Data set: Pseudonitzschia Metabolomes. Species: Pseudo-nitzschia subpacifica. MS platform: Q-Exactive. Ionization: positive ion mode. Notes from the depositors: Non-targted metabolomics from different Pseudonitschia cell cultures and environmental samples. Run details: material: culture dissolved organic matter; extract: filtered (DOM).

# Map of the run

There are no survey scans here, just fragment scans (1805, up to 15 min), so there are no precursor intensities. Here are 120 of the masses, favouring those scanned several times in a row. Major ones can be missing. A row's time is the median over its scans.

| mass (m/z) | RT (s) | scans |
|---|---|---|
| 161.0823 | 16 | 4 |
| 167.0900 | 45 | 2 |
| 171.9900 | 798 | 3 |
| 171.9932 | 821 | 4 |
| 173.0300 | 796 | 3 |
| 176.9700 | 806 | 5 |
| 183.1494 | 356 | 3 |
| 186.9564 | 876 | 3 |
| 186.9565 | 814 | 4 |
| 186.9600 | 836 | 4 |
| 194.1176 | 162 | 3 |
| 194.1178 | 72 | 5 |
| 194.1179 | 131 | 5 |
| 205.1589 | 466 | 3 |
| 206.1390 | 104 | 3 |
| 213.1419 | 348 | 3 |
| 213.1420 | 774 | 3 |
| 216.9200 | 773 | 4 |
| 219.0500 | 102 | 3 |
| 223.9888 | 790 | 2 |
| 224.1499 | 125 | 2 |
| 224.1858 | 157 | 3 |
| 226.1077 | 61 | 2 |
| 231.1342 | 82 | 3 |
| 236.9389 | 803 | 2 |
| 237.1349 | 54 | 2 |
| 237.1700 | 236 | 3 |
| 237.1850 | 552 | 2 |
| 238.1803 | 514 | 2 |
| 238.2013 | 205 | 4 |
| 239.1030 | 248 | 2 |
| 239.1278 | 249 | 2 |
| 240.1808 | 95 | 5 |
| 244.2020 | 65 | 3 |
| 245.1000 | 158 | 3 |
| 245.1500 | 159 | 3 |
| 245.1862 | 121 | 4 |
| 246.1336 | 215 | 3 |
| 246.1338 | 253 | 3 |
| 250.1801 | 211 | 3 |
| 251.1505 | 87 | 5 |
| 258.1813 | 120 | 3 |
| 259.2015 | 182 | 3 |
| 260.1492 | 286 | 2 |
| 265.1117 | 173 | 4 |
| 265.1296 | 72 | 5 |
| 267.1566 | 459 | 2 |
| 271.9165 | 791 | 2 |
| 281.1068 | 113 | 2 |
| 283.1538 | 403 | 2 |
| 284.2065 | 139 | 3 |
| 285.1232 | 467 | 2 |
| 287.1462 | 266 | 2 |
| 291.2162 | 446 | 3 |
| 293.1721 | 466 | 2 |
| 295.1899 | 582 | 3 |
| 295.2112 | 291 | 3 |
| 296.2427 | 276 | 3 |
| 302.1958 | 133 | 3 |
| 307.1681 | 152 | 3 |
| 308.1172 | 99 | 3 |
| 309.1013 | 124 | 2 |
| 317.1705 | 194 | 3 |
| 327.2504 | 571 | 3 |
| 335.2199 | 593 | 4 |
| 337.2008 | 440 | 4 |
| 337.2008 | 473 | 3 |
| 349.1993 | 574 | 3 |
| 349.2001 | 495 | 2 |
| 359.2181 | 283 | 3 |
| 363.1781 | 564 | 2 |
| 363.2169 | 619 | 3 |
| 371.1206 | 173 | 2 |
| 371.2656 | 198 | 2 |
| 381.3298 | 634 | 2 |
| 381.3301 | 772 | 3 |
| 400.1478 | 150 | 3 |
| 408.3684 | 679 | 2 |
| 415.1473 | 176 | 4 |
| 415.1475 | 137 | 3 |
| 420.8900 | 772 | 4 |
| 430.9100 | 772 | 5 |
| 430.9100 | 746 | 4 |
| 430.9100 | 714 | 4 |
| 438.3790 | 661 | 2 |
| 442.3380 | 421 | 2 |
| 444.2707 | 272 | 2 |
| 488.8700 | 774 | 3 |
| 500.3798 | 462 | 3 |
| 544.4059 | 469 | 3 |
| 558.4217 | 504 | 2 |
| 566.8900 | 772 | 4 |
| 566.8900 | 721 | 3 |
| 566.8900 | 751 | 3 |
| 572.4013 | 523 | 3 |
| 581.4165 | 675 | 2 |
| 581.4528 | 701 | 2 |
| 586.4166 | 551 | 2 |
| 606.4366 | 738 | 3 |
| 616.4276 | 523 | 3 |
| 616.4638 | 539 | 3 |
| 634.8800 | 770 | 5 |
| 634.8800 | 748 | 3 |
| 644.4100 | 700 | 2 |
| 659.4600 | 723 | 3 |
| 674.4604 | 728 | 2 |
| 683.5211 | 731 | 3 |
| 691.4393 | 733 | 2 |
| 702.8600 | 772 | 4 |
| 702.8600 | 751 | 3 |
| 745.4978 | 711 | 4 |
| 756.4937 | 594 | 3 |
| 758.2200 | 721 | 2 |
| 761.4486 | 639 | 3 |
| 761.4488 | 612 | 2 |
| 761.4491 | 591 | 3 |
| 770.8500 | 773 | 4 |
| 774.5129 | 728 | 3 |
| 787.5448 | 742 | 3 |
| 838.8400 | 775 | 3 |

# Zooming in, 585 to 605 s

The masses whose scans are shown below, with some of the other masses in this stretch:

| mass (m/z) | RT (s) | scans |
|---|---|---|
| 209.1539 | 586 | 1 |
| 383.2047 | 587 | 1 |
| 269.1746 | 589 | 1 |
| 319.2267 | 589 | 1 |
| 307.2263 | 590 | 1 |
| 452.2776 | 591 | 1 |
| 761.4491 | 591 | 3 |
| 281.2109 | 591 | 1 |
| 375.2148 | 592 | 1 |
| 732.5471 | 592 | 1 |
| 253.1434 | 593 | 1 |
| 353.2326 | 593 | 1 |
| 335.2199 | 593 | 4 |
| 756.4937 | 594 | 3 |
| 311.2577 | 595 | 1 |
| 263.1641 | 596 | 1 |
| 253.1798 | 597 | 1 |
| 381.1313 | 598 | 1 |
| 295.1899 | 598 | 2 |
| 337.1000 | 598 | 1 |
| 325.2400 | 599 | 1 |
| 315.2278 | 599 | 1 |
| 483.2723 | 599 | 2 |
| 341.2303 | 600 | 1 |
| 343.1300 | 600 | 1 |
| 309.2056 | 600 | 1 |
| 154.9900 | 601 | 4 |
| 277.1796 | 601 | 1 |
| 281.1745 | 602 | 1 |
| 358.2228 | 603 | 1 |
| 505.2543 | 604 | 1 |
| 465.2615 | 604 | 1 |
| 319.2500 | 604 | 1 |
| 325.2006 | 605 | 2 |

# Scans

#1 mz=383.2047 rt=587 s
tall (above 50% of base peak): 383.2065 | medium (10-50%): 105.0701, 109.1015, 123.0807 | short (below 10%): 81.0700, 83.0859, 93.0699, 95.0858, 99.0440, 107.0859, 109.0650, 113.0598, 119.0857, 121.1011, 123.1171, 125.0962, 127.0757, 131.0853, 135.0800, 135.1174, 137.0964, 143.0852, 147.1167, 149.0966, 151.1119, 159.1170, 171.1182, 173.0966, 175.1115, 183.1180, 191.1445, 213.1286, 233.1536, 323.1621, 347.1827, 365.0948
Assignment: C18H32NaO7+; most likely C18H32O7 as [M+Na]+. No structure assigned. This ion alone may not settle the call. Estimated probability 0.87.

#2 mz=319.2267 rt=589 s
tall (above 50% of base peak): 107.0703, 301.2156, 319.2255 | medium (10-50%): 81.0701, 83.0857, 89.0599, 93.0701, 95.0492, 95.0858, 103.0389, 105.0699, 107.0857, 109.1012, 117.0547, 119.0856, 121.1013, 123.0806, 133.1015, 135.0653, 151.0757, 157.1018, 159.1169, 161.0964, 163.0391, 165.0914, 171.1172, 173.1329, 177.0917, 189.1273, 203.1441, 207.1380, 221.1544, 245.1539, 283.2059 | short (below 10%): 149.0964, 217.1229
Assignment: The ion is C20H31O3+. Estimated probability 1.00.

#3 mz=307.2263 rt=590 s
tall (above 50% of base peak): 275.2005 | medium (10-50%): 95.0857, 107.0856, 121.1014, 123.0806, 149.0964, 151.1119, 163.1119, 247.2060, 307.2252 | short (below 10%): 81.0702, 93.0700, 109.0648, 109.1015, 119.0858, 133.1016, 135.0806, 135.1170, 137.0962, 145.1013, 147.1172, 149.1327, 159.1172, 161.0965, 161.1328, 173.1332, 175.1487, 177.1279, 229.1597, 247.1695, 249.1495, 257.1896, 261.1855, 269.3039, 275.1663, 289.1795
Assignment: Level 3: related to the [M+H]+ ion of 8-[3-oxo-2-[(E)-pent-2-enyl]cyclopenten-1-yl]octanoic acid, CCC=CCC1=C(CCCCCCCC(=O)O)CCC1=O, with +CH2 (+14.0157 Da). Likely C19H30O3, observed as [M+H]+. Treat the relationship as a lead only.

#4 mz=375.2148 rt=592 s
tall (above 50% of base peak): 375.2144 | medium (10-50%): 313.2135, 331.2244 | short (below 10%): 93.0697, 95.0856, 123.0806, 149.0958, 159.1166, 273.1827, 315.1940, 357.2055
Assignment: C20H32NaO5+; most likely C20H32O5 as [M+Na]+. No structure assigned. Estimated probability 0.96.
Possible structures for C20H32O5 [M+Na]+ (probability): Neorustmicin D, CCC1OC(=O)C(C)C(O)C(=O)CC(C)=CC(C)C(O)C(C)=CC1C (16%); Narbonolide, CCC1OC(=O)C(C)C(=O)C(C)C(O)C(C)CC(C)C(=O)C=CC1C (8%); Neorustmicin C, CCC1OC(=O)C(C)C(O)C(C)=CC(=O)CC(C)C(O)C(C)=CC1C (7%); other (69%)

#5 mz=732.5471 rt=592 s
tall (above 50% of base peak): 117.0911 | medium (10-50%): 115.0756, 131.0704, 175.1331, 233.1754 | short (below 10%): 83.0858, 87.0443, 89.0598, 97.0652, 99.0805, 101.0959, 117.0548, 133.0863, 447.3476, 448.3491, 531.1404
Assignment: Tentatively PPG (12), CC(O)COC(C)COC(C)COC(C)COC(C)COC(C)COC(C)COC(C)COC(C)COC(C)COC(C)COC(C)CO (C36H74O13, [M+NH4]+). Estimated probability 0.67. Likely class: Organooxygen compounds.
Possible structures for C36H74O13 [M+NH4]+ (probability): PPG (12), CC(O)COC(C)COC(C)COC(C)COC(C)COC(C)COC(C)COC(C)COC(C)COC(C)COC(C)COC(C)CO (67%); OCCCOCCCOCCCOCCCOCCCOCCCOCCCOCCCOCCCOCCCOCCCOCCCO (5%); other (28%)

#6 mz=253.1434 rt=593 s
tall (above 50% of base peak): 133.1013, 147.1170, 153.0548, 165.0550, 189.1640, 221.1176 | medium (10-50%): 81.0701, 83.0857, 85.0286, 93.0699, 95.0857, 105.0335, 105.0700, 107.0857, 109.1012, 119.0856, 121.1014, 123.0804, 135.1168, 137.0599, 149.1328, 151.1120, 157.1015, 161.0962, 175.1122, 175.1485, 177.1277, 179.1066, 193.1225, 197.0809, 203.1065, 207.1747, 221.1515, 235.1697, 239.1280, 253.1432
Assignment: C14H21O4+; most likely C14H20O4 as [M+H]+. No structure assigned. Estimated probability 0.85.

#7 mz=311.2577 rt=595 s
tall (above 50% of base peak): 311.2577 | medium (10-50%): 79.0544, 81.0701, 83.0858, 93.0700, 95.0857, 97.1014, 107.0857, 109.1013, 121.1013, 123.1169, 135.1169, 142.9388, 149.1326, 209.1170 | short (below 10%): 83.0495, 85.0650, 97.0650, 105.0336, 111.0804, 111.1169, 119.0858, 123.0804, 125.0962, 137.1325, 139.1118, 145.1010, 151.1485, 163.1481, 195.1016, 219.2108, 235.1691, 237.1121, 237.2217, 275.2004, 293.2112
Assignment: The ion is C19H35O3+. Estimated probability 0.94.

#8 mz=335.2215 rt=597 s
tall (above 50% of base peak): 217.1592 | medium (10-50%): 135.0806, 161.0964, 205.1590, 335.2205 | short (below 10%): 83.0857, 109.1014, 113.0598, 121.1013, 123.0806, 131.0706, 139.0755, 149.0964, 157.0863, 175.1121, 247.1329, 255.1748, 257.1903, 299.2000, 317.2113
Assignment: The ion is C20H31O4+. Estimated probability 1.00.

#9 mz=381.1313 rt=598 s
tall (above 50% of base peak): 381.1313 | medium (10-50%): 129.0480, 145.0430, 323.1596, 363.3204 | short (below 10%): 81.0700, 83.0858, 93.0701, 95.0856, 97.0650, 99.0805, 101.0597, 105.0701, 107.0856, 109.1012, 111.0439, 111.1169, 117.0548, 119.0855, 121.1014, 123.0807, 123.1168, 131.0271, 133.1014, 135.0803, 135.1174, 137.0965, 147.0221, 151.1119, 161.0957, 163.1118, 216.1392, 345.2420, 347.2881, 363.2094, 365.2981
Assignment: Best ion formula, uncertain: C20H22NaO6+. This ion alone may not settle the call.

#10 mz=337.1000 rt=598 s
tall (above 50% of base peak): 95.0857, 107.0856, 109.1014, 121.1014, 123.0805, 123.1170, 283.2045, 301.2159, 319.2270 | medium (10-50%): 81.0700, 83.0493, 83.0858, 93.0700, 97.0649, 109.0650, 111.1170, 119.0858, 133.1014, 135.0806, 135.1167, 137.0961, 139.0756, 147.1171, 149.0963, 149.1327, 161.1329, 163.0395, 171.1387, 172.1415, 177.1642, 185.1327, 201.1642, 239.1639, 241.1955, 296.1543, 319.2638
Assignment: By mass alone: 123.1170 C9H15+, 121.1014 C9H13+, 109.1014 C8H13+, 107.0856 C8H11+, 95.0857 C7H11+.

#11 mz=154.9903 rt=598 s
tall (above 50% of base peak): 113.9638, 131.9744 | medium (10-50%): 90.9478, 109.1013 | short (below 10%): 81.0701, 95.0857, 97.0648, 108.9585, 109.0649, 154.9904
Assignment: Likely iron adduct ion: FeC4H7N2O+. Estimated probability 0.92.

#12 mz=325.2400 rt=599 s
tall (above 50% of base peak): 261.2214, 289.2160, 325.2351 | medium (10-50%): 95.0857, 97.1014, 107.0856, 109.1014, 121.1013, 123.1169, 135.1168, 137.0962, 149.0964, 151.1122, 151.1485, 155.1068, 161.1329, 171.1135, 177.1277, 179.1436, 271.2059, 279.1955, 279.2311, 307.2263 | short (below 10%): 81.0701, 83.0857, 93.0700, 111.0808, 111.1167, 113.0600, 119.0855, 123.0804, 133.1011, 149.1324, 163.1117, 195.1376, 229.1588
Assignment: By mass alone: 151.1485 C11H19+, 123.1169 C9H15+, 121.1013 C9H13+, 109.1014 C8H13+, 95.0857 C7H11+.

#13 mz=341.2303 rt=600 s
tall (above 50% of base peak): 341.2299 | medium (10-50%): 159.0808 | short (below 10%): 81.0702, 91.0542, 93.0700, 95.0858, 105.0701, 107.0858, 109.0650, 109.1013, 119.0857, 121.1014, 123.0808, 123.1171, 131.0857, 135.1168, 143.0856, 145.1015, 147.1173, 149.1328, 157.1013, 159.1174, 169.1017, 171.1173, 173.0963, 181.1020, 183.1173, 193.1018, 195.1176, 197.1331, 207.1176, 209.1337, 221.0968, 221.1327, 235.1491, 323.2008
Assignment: Ranked ion formulas (unconfirmed): C17H34NaO5+, score 0.09. By mass alone: 121.1014 C9H13+, 109.1013 C8H13+, 107.0858 C8H11+, 95.0858 C7H11+, 93.0700 C7H9+.

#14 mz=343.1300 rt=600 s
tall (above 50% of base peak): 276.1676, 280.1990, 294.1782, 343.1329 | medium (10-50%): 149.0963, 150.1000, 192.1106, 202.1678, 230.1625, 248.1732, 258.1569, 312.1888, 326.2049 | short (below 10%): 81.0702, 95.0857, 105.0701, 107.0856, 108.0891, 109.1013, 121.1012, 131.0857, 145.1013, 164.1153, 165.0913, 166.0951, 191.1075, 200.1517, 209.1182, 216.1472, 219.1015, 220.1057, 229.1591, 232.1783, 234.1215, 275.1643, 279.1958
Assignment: By mass alone: 149.0963 C10H13O+, 121.1012 C9H13+, 109.1013 C8H13+, 107.0856 C8H11+, 95.0857 C7H11+.

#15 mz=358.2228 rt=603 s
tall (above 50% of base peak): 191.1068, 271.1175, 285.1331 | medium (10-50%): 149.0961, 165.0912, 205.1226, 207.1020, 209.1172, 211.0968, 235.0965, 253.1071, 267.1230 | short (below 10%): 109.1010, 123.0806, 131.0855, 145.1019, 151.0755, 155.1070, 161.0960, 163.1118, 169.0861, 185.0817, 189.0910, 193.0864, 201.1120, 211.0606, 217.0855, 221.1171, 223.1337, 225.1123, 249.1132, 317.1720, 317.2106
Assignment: C18H32NO6+; most likely C18H28O6 as [M+NH4]+. No structure assigned. Estimated probability 0.84.

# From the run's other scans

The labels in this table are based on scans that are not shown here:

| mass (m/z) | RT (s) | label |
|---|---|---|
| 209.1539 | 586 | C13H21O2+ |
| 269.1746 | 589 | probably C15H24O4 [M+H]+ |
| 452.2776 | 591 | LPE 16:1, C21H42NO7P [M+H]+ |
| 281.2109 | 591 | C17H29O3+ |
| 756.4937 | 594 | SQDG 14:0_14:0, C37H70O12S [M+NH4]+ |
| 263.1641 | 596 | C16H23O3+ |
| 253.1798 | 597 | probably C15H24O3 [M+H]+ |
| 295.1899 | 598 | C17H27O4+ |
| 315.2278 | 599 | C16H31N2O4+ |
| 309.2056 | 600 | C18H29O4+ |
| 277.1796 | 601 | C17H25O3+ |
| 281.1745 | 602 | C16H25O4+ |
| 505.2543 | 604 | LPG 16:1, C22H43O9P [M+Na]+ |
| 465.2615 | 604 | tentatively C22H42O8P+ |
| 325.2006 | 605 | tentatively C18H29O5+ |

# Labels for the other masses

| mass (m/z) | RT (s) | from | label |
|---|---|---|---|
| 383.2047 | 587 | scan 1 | probably C18H32O7 [M+Na]+ |
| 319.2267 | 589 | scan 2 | C20H31O3+ |
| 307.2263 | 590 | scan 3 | probably C19H30O3 [M+H]+ |
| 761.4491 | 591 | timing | probably [M+Na]+ of the molecule that gives 756.4937 (SQDG 14:0_14:0) |
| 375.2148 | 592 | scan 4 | probably C20H32O5 [M+Na]+ |
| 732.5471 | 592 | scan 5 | tentatively PPG (12), C36H74O13 [M+NH4]+, usually a lab contaminant |
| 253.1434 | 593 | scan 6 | probably C14H20O4 [M+H]+ |
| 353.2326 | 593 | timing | probably [M+H]+ of the molecule that gives 375.2148 (C20H32O5) |
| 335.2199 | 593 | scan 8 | C20H31O4+ |
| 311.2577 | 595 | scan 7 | C19H35O3+ |
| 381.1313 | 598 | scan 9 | tentatively C20H22NaO6+ |
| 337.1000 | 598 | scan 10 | not assigned |
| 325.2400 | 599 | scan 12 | not assigned |
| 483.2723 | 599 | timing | probably [M+H]+ of the molecule that gives 505.2543 (LPG 16:1) |
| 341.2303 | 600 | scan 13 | not assigned |
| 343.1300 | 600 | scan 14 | not assigned |
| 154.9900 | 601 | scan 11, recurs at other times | probably an iron adduct ion (perhaps background, or a peak's tail) |
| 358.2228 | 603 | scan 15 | probably C18H28O6 [M+NH4]+ |
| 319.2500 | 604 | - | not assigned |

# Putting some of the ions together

- At 592 s, 2 masses probably come from one molecule, C20H32O5: 375.2148 [M+Na]+ and 353.2326 [M+H]+.
- At 594 s, 2 masses probably come from one molecule, SQDG 14:0_14:0 (C37H70O12S): 756.4937 [M+NH4]+ and 761.4491 [M+Na]+.
- At 604 s, 2 masses probably come from one molecule, LPG 16:1 (C22H43O9P): 505.2543 [M+Na]+ and 483.2723 [M+H]+.